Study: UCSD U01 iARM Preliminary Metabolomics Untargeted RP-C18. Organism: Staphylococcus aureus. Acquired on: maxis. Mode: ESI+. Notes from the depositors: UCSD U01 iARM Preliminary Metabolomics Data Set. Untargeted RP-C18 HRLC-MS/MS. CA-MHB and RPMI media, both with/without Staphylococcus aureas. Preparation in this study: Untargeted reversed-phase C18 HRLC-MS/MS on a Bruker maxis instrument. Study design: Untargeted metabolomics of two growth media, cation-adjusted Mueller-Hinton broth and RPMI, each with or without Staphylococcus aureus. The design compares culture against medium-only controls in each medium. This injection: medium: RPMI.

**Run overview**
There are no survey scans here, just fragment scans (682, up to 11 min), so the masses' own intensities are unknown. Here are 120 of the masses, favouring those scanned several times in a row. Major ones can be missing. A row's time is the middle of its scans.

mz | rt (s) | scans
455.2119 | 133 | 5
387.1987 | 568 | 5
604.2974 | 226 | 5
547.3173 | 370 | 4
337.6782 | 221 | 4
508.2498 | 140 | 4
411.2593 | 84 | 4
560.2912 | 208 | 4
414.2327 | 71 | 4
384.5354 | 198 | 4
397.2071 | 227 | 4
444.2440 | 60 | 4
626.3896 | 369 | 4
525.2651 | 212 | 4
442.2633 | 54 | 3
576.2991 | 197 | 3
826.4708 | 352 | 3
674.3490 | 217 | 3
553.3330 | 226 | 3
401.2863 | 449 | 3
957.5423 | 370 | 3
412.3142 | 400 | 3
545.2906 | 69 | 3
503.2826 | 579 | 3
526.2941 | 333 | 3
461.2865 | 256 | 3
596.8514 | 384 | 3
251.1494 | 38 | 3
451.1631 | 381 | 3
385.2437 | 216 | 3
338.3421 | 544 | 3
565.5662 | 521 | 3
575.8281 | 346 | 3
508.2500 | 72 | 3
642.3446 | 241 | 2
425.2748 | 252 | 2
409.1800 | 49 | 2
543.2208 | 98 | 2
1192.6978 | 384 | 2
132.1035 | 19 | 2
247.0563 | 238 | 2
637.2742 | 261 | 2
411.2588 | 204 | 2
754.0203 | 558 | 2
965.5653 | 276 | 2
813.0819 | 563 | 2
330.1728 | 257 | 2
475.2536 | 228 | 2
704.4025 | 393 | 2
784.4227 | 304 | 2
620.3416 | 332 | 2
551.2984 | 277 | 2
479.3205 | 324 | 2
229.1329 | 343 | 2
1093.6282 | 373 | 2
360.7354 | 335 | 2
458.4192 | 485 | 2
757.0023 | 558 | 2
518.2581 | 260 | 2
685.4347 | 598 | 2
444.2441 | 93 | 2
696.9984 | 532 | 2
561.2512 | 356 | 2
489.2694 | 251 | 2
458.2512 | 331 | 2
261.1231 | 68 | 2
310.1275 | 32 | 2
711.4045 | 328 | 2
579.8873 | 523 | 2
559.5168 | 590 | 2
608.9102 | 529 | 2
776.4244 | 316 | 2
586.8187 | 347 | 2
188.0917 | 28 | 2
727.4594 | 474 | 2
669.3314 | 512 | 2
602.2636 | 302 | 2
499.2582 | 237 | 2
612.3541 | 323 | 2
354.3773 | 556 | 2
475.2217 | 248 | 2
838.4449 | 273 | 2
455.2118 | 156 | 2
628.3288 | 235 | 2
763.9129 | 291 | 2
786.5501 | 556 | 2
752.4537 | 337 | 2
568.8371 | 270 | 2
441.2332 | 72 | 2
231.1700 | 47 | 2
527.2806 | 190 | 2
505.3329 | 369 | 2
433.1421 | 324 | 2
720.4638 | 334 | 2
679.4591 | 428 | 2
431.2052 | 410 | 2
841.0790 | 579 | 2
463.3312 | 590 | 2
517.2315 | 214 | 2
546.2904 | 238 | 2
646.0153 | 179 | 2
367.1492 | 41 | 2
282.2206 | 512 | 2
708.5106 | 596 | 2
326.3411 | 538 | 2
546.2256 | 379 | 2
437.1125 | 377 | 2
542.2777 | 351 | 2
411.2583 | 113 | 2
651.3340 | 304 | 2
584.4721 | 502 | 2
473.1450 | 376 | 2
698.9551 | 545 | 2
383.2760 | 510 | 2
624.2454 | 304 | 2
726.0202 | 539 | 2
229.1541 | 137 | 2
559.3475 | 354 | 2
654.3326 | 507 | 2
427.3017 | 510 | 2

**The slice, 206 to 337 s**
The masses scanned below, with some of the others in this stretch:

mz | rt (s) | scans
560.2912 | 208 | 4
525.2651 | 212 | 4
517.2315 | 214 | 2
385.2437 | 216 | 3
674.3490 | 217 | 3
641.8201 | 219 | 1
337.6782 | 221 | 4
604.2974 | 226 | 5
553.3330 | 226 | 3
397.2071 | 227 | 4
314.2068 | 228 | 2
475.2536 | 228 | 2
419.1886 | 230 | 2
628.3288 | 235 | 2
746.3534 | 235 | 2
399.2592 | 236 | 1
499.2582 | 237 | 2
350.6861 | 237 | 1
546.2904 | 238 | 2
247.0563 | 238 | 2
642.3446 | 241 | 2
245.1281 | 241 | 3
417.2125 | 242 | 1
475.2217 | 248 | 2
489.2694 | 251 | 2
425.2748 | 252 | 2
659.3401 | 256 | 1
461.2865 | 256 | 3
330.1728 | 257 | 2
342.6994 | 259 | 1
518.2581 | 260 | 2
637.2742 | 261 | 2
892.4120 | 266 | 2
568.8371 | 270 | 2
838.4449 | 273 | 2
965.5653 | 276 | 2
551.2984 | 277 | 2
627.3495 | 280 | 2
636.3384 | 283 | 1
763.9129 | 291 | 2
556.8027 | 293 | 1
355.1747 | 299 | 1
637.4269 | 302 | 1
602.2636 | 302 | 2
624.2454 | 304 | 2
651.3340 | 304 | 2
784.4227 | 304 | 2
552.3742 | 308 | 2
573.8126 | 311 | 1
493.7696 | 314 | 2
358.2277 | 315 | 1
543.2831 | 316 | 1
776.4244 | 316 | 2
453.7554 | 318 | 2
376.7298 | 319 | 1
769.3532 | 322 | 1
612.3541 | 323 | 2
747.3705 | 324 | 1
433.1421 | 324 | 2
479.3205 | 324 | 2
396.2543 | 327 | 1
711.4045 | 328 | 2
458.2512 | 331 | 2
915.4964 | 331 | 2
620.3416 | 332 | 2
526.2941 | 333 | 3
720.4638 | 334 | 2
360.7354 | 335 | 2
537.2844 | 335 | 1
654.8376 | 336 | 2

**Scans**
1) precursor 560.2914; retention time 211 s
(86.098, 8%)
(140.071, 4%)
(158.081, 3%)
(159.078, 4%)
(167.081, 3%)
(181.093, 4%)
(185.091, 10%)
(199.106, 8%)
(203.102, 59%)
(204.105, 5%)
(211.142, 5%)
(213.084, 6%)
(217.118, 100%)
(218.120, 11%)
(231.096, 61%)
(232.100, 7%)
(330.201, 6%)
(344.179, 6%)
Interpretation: Ion C24H42N5O10+, likely [M+H]+ of C24H41N5O10; structure open. Estimated probability 0.97. Likely class: Polypeptides.
Peak formulas, by exact mass: 344.179: C10H26N5O8+ | 217.118: C9H17N2O4+ | 213.084: C4H13N4O6+ | 211.142: C6H19N4O4+ | 203.102: C8H15N2O4+ | 159.078: C6H11N2O3+ | 140.071: C7H10NO2+ | 86.098: C5H12N+
Possible structures for C24H41N5O10 [M+H]+ (probability): CCC(C)C(NC(=O)C(CCC(=O)O)NC(=O)C(N)C(C)O)C(=O)N1CCCC1C(=O)NC(C(=O)O)C(C)O (in silico) (0.12) | CC(C)CC(NC(=O)C(CCC(=O)O)NC(=O)C(N)C(C)O)C(=O)N1CCCC1C(=O)NC(C(=O)O)C(C)O (in silico) (0.07) | something else (0.81)

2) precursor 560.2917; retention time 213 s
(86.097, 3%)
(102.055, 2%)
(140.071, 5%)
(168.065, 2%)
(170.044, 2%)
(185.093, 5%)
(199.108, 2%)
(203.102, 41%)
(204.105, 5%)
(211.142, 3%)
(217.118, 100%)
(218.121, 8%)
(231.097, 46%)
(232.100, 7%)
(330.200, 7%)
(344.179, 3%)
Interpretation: Ion C24H42N5O10+, likely [M+H]+ of C24H41N5O10; structure open. Estimated probability 0.99. Likely class: Polypeptides.
Peak formulas, by exact mass: 231.097: C9H15N2O5+ | 217.118: C9H17N2O4+ | 203.102: C8H15N2O4+ | 185.093: C8H13N2O3+ | 140.071: C7H10NO2+
Possible structures for C24H41N5O10 [M+H]+ (probability): CCC(C)C(NC(=O)C(CCC(=O)O)NC(=O)C(N)C(C)O)C(=O)N1CCCC1C(=O)NC(C(=O)O)C(C)O (in silico) (0.12) | CC(C)CC(NC(=O)C(CCC(=O)O)NC(=O)C(N)C(C)O)C(=O)N1CCCC1C(=O)NC(C(=O)O)C(C)O (in silico) (0.07) | something else (0.81)

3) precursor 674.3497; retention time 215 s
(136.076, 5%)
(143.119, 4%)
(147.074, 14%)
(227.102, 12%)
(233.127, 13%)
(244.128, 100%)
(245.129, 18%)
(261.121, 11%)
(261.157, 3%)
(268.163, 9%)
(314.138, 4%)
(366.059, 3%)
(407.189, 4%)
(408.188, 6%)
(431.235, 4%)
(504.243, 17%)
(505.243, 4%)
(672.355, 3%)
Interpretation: Ion C32H48N7O9+, likely [M+H]+ of C32H47N7O9; structure open. Estimated probability 0.94.
Peak formulas, by exact mass: 268.163: C8H22N5O5+ | 261.121: C9H17N4O5+ | 143.119: C7H15N2O+ | 136.076: C8H10NO+
Possible structures for C32H47N7O9 [M+H]+ (probability): CC(N)C(=O)NC(C(=O)N1CCCC1C(=O)NC(Cc1ccc(O)cc1)C(=O)N1CCCC1C(=O)NC(CCC(N)=O)C(=O)O)C(C)C (0.51) | something else (0.49)

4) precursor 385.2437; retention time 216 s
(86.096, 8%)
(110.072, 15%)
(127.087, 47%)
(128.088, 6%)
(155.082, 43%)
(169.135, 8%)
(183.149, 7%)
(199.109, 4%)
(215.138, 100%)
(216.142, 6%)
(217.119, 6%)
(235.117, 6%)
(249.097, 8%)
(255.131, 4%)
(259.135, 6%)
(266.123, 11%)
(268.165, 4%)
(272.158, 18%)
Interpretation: Ion C18H33N4O5+, likely [M+H]+ of C18H32N4O5; structure open. Estimated probability 0.95. Likely class: Polypeptides.
Peak formulas, by exact mass: 272.158: C12H22N3O4+ loss of C6H11NO | 268.165: C13H22N3O3+ loss of C5H11NO2 | 259.135: C16H19O3+ | 217.119: C9H17N2O4+ loss of C9H16N2O | 215.138: C10H19N2O3+ loss of C8H14N2O2 | 199.109: C9H15N2O3+ loss of C9H18N2O2 | 183.149: C10H19N2O+ | 169.135: C9H17N2O+ | 155.082: C7H11N2O2+ | 127.087: C6H11N2O+ | 110.072: C5H8N3+ | 86.096: C5H12N+

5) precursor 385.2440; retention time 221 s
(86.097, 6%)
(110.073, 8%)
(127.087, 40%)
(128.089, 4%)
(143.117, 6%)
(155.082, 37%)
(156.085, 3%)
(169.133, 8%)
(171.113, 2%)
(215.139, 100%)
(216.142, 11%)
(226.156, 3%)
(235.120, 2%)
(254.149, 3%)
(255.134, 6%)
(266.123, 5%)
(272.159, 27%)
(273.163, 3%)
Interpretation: Ion C18H33N4O5+, likely [M+H]+ of C18H32N4O5; structure open. Estimated probability 0.97.
Peak formulas, by exact mass: 272.159: C12H22N3O4+ loss of C6H11NO | 255.134: C12H19N2O4+ loss of C6H14N2O | 215.139: C10H19N2O3+ loss of C8H14N2O2 | 169.133: C9H17N2O+ | 155.082: C7H11N2O2+ | 143.117: C7H15N2O+ | 127.087: C6H11N2O+ | 110.073: C5H8N3+ | 86.097: C5H12N+
Possible structures for C18H32N4O5 [M+H]+ (probability): CCC(C)C(N)C(=O)NCC(=O)N1CCCC1C(=O)NC(C(=O)O)C(C)C (in silico) (0.11) | CC(C)CC(N)C(=O)NCC(=O)N1CCCC1C(=O)NC(C(=O)O)C(C)C (in silico) (0.11) | something else (0.78)

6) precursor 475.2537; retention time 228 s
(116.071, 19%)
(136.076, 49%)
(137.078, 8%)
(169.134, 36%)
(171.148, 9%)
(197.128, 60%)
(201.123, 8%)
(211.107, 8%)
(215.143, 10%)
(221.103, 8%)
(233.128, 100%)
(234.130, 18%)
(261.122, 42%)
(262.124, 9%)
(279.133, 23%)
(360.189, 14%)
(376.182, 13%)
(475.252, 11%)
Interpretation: Ion C24H35N4O6+, likely [M+H]+ of C24H34N4O6; structure open. Estimated probability 0.95. Likely class: Polypeptides.
Peak formulas, by exact mass: 475.252: C24H35N4O6+ precursor | 360.189: C19H26N3O4+ loss of C5H9NO2 | 215.143: C15H19O+ | 201.123: C9H17N2O3+ | 197.128: C10H17N2O2+ | 169.134: C9H17N2O+ | 136.076: C8H10NO+ | 116.071: C5H10NO2+
Possible structures for C24H34N4O6 [M+H]+ (probability): CC(C)C(N)C(=O)N1CCCC1C(=O)NC(Cc1ccc(O)cc1)C(=O)N1CCCC1C(=O)O (in silico) (0.23) | something else (0.77)

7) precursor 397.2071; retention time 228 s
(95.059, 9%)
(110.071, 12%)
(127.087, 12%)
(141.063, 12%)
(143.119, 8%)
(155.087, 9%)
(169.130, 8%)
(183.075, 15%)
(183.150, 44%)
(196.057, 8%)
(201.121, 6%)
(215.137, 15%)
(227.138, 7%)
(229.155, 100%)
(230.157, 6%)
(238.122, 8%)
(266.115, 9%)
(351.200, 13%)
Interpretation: Ion C18H29N4O6+, likely [M+H]+ of C18H28N4O6; structure open. Estimated probability 0.91. Likely class: Polypeptides.
Peak formulas, by exact mass: 351.200: C17H27N4O4+ loss of CH2O2 | 266.115: C12H16N3O4+ loss of C6H13NO2 | 229.155: C11H21N2O3+ loss of C7H8N2O3 | 215.137: C10H19N2O3+ loss of C8H10N2O3 | 196.057: C4H10N3O6+ | 183.150: C10H19N2O+ | 155.087: C12H11+ | 143.119: C7H15N2O+ | 127.087: C6H11N2O+ | 110.071: C5H8N3+ | 95.059: C5H7N2+
Possible structures for C18H28N4O6 [M+H]+ (probability): CCC(C)C(NC(=O)C1CCCN1C(=O)CNC(=O)C1CCC(=O)N1)C(=O)O (in silico) (0.12) | CC(C)CC(NC(=O)C1CCCN1C(=O)CNC(=O)C1CCC(=O)N1)C(=O)O (in silico) (0.06) | something else (0.82)

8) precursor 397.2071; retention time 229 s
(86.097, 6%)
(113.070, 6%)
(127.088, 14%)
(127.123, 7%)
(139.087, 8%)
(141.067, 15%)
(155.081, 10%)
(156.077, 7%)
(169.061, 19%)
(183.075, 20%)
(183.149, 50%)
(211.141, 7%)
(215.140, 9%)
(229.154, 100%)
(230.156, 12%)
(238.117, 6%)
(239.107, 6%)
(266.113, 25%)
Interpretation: Ion C18H29N4O6+, likely [M+H]+ of C18H28N4O6; structure open. Estimated probability 0.93.
Peak formulas, by exact mass: 266.113: C12H16N3O4+ loss of C6H13NO2 | 239.107: C16H15O2+ | 229.154: C11H21N2O3+ loss of C7H8N2O3 | 215.140: C10H19N2O3+ loss of C8H10N2O3 | 211.141: C6H19N4O4+ loss of C12H10O2 | 183.149: C10H19N2O+ | 169.061: C7H9N2O3+ | 156.077: C6H10N3O2+ | 155.081: C7H11N2O2+ | 141.067: C6H9N2O2+ | 139.087: C7H11N2O+ | 127.123: C7H15N2+ | 127.088: C6H11N2O+ | 113.070: C5H9N2O+ | 86.097: C5H12N+
Possible structures for C18H28N4O6 [M+H]+ (probability): CCC(C)C(NC(=O)C1CCCN1C(=O)CNC(=O)C1CCC(=O)N1)C(=O)O (in silico) (0.12) | CC(C)CC(NC(=O)C1CCCN1C(=O)CNC(=O)C1CCC(=O)N1)C(=O)O (in silico) (0.06) | something else (0.82)

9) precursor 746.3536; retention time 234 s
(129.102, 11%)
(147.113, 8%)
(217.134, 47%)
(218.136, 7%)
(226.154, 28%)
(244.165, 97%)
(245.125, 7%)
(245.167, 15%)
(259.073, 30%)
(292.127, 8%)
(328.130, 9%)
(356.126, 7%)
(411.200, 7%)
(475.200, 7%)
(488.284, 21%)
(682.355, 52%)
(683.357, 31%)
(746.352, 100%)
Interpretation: Ion C35H52N7O9S+, likely [M+H]+ of C35H51N7O9S; structure open. Estimated probability 0.95. Likely class: Polypeptides.
Peak formulas, by exact mass: 746.352: C35H52N7O9S+ precursor | 245.125: C9H17N4O4+ | 244.165: C11H22N3O3+ | 217.134: C13H17N2O+ | 147.113: C6H15N2O2+ | 129.102: C6H13N2O+
Possible structures for C35H51N7O9S [M+H]+ (probability): CS(=O)CCC(NC(=O)C1CCC(=O)N1)C(=O)N1CCCC1C(=O)NC(Cc1ccccc1)C(=O)N1CCCC1C(=O)NC(CCCCN)C(=O)O (in silico) (0.20) | something else (0.80)

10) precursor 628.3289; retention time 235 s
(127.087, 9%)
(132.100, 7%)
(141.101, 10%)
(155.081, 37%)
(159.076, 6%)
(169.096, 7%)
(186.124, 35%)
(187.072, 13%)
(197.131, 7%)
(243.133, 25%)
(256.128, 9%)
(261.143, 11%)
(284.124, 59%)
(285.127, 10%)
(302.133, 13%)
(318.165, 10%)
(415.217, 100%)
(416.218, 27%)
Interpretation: Ion C27H46N7O10+, likely [M+H]+ of C27H45N7O10; structure open. Estimated probability 0.98.
Peak formulas, by exact mass: 261.143: C11H21N2O5+ | 197.131: C10H17N2O2+ | 186.124: C8H16N3O2+ | 155.081: C7H11N2O2+ | 127.087: C6H11N2O+
Possible structures for C27H45N7O10 [M+H]+ (probability): CCC(C)C(NC(=O)C(CCC(=O)O)NC(=O)CNC(=O)C1CCCN1C(=O)C(NC(=O)C(N)CC(N)=O)C(C)C)C(=O)O (in silico) (0.08) | CC(C)CC(NC(=O)C(CCC(=O)O)NC(=O)CNC(=O)C1CCCN1C(=O)C(NC(=O)C(N)CC(N)=O)C(C)C)C(=O)O (in silico) (0.03) | something else (0.89)

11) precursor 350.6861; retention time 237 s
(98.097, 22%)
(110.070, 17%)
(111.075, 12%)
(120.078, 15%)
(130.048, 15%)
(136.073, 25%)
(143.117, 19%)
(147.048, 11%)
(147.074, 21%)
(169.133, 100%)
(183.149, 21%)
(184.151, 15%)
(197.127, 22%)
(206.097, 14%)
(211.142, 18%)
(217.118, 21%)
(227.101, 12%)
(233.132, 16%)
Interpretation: Small ions: 98.097 C6H12N+.

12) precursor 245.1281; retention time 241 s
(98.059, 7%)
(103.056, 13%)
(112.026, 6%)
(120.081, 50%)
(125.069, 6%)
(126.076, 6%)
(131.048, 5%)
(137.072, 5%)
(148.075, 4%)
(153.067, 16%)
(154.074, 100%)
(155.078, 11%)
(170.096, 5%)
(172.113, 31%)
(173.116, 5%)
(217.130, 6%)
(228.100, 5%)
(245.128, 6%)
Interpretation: Ion formula C14H17N2O2+; adduct and structure open. Estimated probability 1.00. Likely class: Carboxylic acids and derivatives.
Peak formulas, by exact mass: 245.128: C14H17N2O2+ precursor | 172.113: C12H14N+ loss of C2H3NO2 | 170.096: C12H12N+ loss of C2H5NO2 | 153.067: C7H9N2O2+ loss of C7H8 | 148.075: C9H10NO+ loss of C5H7NO | 137.072: C7H9N2O+ loss of C7H8O | 131.048: C9H7O+ loss of C5H10N2O | 120.081: C8H10N+ loss of C6H7NO2 | 103.056: C8H7+ loss of C6H10N2O2 | 98.059: C5H8NO+ loss of C9H9NO

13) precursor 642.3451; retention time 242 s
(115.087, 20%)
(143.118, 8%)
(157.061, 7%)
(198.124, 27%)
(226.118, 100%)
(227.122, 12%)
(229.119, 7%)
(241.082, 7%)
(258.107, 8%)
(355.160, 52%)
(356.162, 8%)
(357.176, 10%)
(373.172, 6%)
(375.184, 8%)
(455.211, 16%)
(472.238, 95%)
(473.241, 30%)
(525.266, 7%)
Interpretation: Ion C28H48N7O10+, likely [M+H]+ of C28H47N7O10; structure open. Estimated probability 0.97. Likely class: Polypeptides.
Peak formulas, by exact mass: 226.118: C10H16N3O3+ | 198.124: C9H16N3O2+ | 157.061: C6H9N2O3+ | 143.118: C7H15N2O+ | 115.087: C5H11N2O+
Possible structures for C28H47N7O10 [M+H]+ (probability): CCC(C)C(NC(=O)CN)C(=O)N1CCCC1C(=O)NC(CCC(N)=O)C(=O)NC(CCC(=O)O)C(=O)NC(C(=O)O)C(C)C (in silico) (0.10) | something else (0.90)

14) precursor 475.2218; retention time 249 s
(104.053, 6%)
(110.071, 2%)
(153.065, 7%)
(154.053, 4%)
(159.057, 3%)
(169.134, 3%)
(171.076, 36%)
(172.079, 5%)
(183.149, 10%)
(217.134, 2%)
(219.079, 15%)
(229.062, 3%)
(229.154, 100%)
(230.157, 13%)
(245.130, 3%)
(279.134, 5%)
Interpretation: Ion C20H35N4O7S+, likely [M+H]+ of C20H34N4O7S; structure open. Estimated probability 0.98.
Peak formulas, by exact mass: 229.154: C11H21N2O3+ | 183.149: C10H19N2O+ | 171.076: C7H11N2O3+ | 153.065: C7H9N2O2+ | 104.053: C4H10NS+
Possible structures for C20H34N4O7S [M+H]+ (probability): CCC(C)C(NC(=O)C1CCCN1C(=O)C(CCSC)NC(=O)C(N)CC(=O)O)C(=O)O (in silico) (0.12) | CSCCC(NC(=O)C(N)CC(=O)O)C(=O)N1CCCC1C(=O)NC(CC(C)C)C(=O)O (in silico) (0.04) | something else (0.84)

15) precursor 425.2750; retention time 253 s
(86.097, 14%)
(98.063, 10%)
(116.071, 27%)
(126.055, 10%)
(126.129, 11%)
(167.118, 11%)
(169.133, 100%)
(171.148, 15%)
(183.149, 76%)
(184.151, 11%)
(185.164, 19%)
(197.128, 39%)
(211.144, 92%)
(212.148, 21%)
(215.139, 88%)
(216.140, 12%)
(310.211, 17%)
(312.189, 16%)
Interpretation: Ion C21H37N4O5+, likely [M+H]+ of C21H36N4O5; structure open. Estimated probability 0.96.
Peak formulas, by exact mass: 310.211: C16H28N3O3+ loss of C5H9NO2 | 215.139: C10H19N2O3+ | 211.144: C11H19N2O2+ | 197.128: C10H17N2O2+ | 185.164: C10H21N2O+ | 183.149: C10H19N2O+ | 171.148: C9H19N2O+ | 169.133: C9H17N2O+ | 167.118: C9H15N2O+ | 126.129: C8H16N+ | 126.055: C6H8NO2+ | 116.071: C5H10NO2+ | 86.097: C5H12N+
Possible structures for C21H36N4O5 [M+H]+ (probability): CC(C)CC(N)C(=O)N1CCCC1C(=O)NC(C(=O)N1CCCC1C(=O)O)C(C)C (in silico) (0.14) | CCC(C)C(N)C(=O)N1CCCC1C(=O)NC(C(=O)N1CCCC1C(=O)O)C(C)C (in silico) (0.04) | something else (0.82)

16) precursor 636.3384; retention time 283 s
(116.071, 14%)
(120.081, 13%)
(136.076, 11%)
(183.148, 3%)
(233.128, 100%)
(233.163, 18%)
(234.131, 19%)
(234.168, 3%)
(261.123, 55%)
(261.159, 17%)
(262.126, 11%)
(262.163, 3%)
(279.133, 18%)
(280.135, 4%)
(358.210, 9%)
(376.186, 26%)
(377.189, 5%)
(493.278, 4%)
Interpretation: Ion C34H46N5O7+, likely [M+H]+ of C34H45N5O7; structure open. A better scan would help confirm this. Estimated probability 0.88.
Peak formulas, by exact mass: 493.278: C28H37N4O4+ loss of C6H9NO3 | 136.076: C8H10NO+ | 120.081: C8H10N+ | 116.071: C5H10NO2+
Possible structures for C34H45N5O7 [M+H]+ (probability): CCC(C)C(NC(=O)C(N)Cc1ccccc1)C(=O)N1CCCC1C(=O)NC(Cc1ccc(O)cc1)C(=O)N1CCCC1C(=O)O (in silico) (0.06) | CC(C)CC(NC(=O)C(N)Cc1ccccc1)C(=O)N1CCCC1C(=O)NC(Cc1ccc(O)cc1)C(=O)N1CCCC1C(=O)O (in silico) (0.04) | something else (0.90)

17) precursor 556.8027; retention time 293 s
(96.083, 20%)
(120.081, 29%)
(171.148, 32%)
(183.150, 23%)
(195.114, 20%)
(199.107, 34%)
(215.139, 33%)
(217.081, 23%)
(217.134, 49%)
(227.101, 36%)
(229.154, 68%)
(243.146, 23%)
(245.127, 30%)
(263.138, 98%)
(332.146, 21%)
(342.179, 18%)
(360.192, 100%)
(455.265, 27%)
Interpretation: Small ions: 96.083 C6H10N+.

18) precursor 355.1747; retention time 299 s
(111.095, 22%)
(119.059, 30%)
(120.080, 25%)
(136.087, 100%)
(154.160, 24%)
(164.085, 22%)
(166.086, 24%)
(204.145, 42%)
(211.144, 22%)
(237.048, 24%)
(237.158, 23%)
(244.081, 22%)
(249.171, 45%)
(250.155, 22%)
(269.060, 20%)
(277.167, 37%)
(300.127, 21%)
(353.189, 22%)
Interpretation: Small ions: 154.160 C10H20N+.

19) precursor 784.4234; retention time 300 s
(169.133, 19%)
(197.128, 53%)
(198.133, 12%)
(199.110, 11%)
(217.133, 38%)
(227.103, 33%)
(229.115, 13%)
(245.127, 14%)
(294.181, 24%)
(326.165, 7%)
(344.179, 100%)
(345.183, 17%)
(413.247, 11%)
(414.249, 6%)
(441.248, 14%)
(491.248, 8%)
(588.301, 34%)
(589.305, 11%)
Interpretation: Ion C39H58N7O10+, likely [M+H]+ of C39H57N7O10; structure open. Estimated probability 0.96. Likely class: Carboxylic acids and derivatives.
Peak formulas, by exact mass: 229.115: C5H17N4O6+ | 217.133: C13H17N2O+ | 199.110: C9H15N2O3+ | 197.128: C10H17N2O2+
Possible structures for C39H57N7O10 [M+H]+ (probability): CC(C)C(NC(=O)C(CCC(=O)O)NC(=O)C1CCCN1C(=O)C(Cc1ccccc1)NC(=O)C1CCCN1C(=O)C(NC(=O)C1CCCN1)C(C)C)C(=O)O (in silico) (0.07) | CC(C)C(N)C(=O)N1CCCC1C(=O)N1CCCC1C(=O)NC(Cc1ccccc1)C(=O)N1CCCC1C(=O)NC(CCC(=O)O)C(=O)NC(C(=O)O)C(C)C (in silico) (0.04) | something else (0.89)

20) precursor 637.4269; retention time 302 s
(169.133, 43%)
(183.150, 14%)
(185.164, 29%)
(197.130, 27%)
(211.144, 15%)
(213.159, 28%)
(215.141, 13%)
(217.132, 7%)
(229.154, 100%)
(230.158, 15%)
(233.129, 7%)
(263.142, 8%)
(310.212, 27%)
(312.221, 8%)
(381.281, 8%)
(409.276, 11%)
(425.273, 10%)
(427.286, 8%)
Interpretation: Ion C32H57N6O7+, likely [M+H]+ of C32H56N6O7; structure open. Estimated probability 0.82.
Peak formulas, by exact mass: 409.276: C16H37N6O6+ | 233.129: C13H17N2O2+ | 229.154: C11H21N2O3+ | 215.141: C10H19N2O3+ | 211.144: C11H19N2O2+ | 197.130: C10H17N2O2+ | 183.150: C10H19N2O+ | 169.133: C9H17N2O+

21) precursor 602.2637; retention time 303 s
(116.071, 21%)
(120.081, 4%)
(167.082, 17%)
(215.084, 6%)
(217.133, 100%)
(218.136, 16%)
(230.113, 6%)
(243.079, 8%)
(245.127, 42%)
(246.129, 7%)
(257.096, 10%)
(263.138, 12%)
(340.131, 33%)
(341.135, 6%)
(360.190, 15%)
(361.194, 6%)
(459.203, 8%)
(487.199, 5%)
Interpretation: Ion C29H40N5O7S+, likely [M+H]+ of C29H39N5O7S; structure open. Estimated probability 0.97.
Peak formulas, by exact mass: 167.082: C8H11N2O2+ | 120.081: C8H10N+ | 116.071: C5H10NO2+
Possible structures for C29H39N5O7S [M+H]+ (probability): CSCCC(NC(=O)C1CCC(=O)N1)C(=O)N1CCCC1C(=O)NC(Cc1ccccc1)C(=O)N1CCCC1C(=O)O (in silico) (0.22) | something else (0.78)

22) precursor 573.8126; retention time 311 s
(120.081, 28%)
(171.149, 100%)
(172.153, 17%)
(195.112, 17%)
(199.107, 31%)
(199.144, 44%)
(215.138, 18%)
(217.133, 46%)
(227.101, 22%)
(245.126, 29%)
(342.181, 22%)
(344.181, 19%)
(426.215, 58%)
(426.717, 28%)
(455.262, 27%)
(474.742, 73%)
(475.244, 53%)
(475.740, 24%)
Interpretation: No confident match or formula.

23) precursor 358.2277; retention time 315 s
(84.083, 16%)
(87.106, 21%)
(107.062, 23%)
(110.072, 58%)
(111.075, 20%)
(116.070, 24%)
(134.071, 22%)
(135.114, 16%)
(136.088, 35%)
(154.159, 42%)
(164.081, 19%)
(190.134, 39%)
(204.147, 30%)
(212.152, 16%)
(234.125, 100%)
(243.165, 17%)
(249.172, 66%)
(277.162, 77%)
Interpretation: Small ions: 154.159 C10H20N+, 116.070 C5H10NO2+, 84.083 C5H10N+. Commonly read as 84.083 (lysine or pipecolate immonium), though other structures fit.

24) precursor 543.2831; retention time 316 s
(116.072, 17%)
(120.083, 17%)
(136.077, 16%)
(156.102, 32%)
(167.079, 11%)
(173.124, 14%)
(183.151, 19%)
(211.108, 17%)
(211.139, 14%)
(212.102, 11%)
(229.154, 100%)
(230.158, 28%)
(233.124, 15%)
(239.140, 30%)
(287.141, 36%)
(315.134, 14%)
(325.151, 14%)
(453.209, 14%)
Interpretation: Best ion formula, uncertain: C25H43N4O7S+. A better scan would help confirm this. Estimated probability 0.70.
Peak formulas, by exact mass: 453.209: C22H33N2O6S+ loss of C3H10N2O | 239.140: C12H19N2O3+ | 233.124: C8H17N4O4+ | 229.154: C11H21N2O3+ | 212.102: C9H14N3O3+ | 211.139: C6H19N4O4+ | 211.108: C10H15N2O3+ | 183.151: C10H19N2O+ | 156.102: C8H14NO2+ | 136.077: C8H10NO+ | 116.072: C5H10NO2+

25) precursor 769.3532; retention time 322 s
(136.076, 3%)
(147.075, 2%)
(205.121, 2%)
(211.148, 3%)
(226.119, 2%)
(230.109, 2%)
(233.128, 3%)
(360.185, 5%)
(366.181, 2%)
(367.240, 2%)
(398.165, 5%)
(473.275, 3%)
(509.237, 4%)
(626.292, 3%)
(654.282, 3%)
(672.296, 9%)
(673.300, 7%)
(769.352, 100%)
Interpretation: Ion C39H50N6NaO9+, likely [M+Na]+ of C39H50N6O9; structure open. Another ion of the same compound would help confirm this. Estimated probability 0.85.
Peak formulas, by exact mass: 769.352: C39H50N6NaO9+ precursor | 136.076: C8H10NO+

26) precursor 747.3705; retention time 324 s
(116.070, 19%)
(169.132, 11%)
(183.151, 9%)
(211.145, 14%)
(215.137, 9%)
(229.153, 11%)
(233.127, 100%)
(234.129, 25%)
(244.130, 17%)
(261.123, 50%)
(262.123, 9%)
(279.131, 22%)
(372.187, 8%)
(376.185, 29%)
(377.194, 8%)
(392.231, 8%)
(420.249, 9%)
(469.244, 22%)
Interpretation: Appears at about the same time as scan 25, and together they fit one molecule, C39H50N6O9, as [M+Na]+ there and [M+H]+ here. So this ion is probably C39H51N6O9+.
Peak formulas, by exact mass: 279.131: C9H19N4O6+ | 262.123: C18H16NO+ | 244.130: C10H18N3O4+ | 211.145: C11H19N2O2+ | 183.151: C10H19N2O+ | 116.070: C5H10NO2+

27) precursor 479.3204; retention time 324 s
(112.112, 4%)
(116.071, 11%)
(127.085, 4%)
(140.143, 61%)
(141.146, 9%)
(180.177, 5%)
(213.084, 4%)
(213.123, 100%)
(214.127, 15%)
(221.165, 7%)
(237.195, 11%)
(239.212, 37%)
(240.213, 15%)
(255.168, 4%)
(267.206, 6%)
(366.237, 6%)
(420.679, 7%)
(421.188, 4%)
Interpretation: Ion C25H43N4O5+, likely [M+H]+ of C25H42N4O5; structure open. Estimated probability 0.81.
Peak formulas, by exact mass: 366.237: C19H32N3O4+ loss of C6H11NO | 239.212: C14H27N2O+ | 221.165: C13H21N2O+ | 213.123: C10H17N2O3+ | 180.177: C12H22N+ | 140.143: C9H18N+ | 116.071: C5H10NO2+ | 112.112: C7H14N+

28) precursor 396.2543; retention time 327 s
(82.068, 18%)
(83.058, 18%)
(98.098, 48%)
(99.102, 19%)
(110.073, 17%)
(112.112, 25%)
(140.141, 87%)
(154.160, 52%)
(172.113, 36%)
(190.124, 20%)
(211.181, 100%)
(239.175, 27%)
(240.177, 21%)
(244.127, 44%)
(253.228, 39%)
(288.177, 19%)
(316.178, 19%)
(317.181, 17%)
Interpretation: Small ions: 154.160 C10H20N+, 112.112 C7H14N+, 98.098 C6H12N+.

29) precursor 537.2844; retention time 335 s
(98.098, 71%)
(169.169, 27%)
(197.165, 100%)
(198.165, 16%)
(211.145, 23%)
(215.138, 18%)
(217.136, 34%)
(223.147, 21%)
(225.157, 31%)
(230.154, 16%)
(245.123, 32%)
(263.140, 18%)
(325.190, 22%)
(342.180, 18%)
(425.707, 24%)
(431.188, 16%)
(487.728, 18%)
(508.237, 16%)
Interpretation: Small ions: 169.169 C10H21N2+, 98.098 C6H12N+.

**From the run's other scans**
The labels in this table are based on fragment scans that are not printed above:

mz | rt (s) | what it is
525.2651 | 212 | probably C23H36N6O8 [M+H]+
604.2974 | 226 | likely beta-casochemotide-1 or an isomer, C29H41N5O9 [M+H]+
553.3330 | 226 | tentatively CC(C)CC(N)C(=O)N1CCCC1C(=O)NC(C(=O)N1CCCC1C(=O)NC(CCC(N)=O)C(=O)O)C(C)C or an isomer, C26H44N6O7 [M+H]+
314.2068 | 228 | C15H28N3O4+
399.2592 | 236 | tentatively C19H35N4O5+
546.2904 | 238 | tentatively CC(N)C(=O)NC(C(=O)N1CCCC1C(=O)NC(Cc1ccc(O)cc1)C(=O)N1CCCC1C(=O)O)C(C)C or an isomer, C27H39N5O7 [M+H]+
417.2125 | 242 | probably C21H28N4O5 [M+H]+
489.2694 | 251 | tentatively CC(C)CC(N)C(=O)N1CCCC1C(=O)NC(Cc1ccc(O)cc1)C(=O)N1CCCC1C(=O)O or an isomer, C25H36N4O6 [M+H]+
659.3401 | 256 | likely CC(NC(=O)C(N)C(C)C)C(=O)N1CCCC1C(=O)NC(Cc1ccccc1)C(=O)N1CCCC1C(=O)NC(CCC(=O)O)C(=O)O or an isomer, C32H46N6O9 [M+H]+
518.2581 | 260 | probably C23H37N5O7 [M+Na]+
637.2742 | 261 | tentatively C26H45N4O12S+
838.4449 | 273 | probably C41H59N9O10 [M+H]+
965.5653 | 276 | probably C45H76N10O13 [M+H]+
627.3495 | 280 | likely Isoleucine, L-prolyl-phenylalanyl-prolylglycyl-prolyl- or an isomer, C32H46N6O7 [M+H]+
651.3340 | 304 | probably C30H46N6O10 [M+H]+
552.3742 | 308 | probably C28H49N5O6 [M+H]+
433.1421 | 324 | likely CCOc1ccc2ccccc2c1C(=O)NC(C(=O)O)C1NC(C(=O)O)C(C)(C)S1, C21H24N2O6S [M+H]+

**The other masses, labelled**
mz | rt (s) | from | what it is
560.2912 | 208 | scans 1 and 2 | probably C24H41N5O10 [M+H]+
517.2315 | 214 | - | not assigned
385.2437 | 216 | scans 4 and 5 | probably C18H32N4O5 [M+H]+
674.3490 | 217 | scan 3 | probably C32H47N7O9 [M+H]+
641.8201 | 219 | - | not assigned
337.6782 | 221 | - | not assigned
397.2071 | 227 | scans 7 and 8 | probably C18H28N4O6 [M+H]+
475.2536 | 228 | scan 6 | probably C24H34N4O6 [M+H]+
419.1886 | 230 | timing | probably [M+Na]+ of the molecule that gives 397.2071 (C18H28N4O6)
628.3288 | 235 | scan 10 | probably C27H45N7O10 [M+H]+
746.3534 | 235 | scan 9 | probably C35H51N7O9S [M+H]+
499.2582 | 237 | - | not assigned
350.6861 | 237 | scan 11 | not assigned
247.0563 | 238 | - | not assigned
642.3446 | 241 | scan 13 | probably C28H47N7O10 [M+H]+
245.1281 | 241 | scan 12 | C14H17N2O2+
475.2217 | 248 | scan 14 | probably C20H34N4O7S [M+H]+
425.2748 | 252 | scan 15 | probably C21H36N4O5 [M+H]+
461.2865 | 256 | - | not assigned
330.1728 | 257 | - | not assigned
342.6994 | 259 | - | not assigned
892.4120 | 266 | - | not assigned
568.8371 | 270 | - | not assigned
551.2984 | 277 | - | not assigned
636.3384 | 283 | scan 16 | probably C34H45N5O7 [M+H]+
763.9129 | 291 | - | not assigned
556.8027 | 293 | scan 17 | not assigned
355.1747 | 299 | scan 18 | not assigned
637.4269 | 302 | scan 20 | probably C32H56N6O7 [M+H]+
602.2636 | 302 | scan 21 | probably C29H39N5O7S [M+H]+
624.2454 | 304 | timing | probably [M+Na]+ of the molecule that gives 602.2636 (C29H39N5O7S)
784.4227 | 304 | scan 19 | probably C39H57N7O10 [M+H]+
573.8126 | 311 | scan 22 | not assigned
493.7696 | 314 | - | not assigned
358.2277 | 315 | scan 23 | not assigned
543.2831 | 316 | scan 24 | tentatively C25H43N4O7S+
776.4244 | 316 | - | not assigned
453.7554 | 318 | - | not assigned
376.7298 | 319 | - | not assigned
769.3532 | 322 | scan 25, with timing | probably [M+Na]+ of the molecule that gives 747.3705 (C39H50N6O9)
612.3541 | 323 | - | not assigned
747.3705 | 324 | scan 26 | probably C39H50N6O9 [M+H]+
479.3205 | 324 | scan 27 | probably C25H42N4O5 [M+H]+
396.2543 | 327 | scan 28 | not assigned
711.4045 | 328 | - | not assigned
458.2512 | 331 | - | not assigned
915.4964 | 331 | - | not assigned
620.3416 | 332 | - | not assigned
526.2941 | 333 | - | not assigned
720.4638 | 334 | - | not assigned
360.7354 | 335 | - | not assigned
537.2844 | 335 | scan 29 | not assigned
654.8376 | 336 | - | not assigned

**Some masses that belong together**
- At 227 s, 2 masses probably come from one molecule, C18H28N4O6: 397.2071 [M+H]+ and 419.1886 [M+Na]+.
- At 302 s, 2 masses probably come from one molecule, C29H39N5O7S: 602.2636 [M+H]+ and 624.2454 [M+Na]+.
- At 324 s, 2 masses probably come from one molecule, C39H50N6O9: 747.3705 [M+H]+ and 769.3532 [M+Na]+.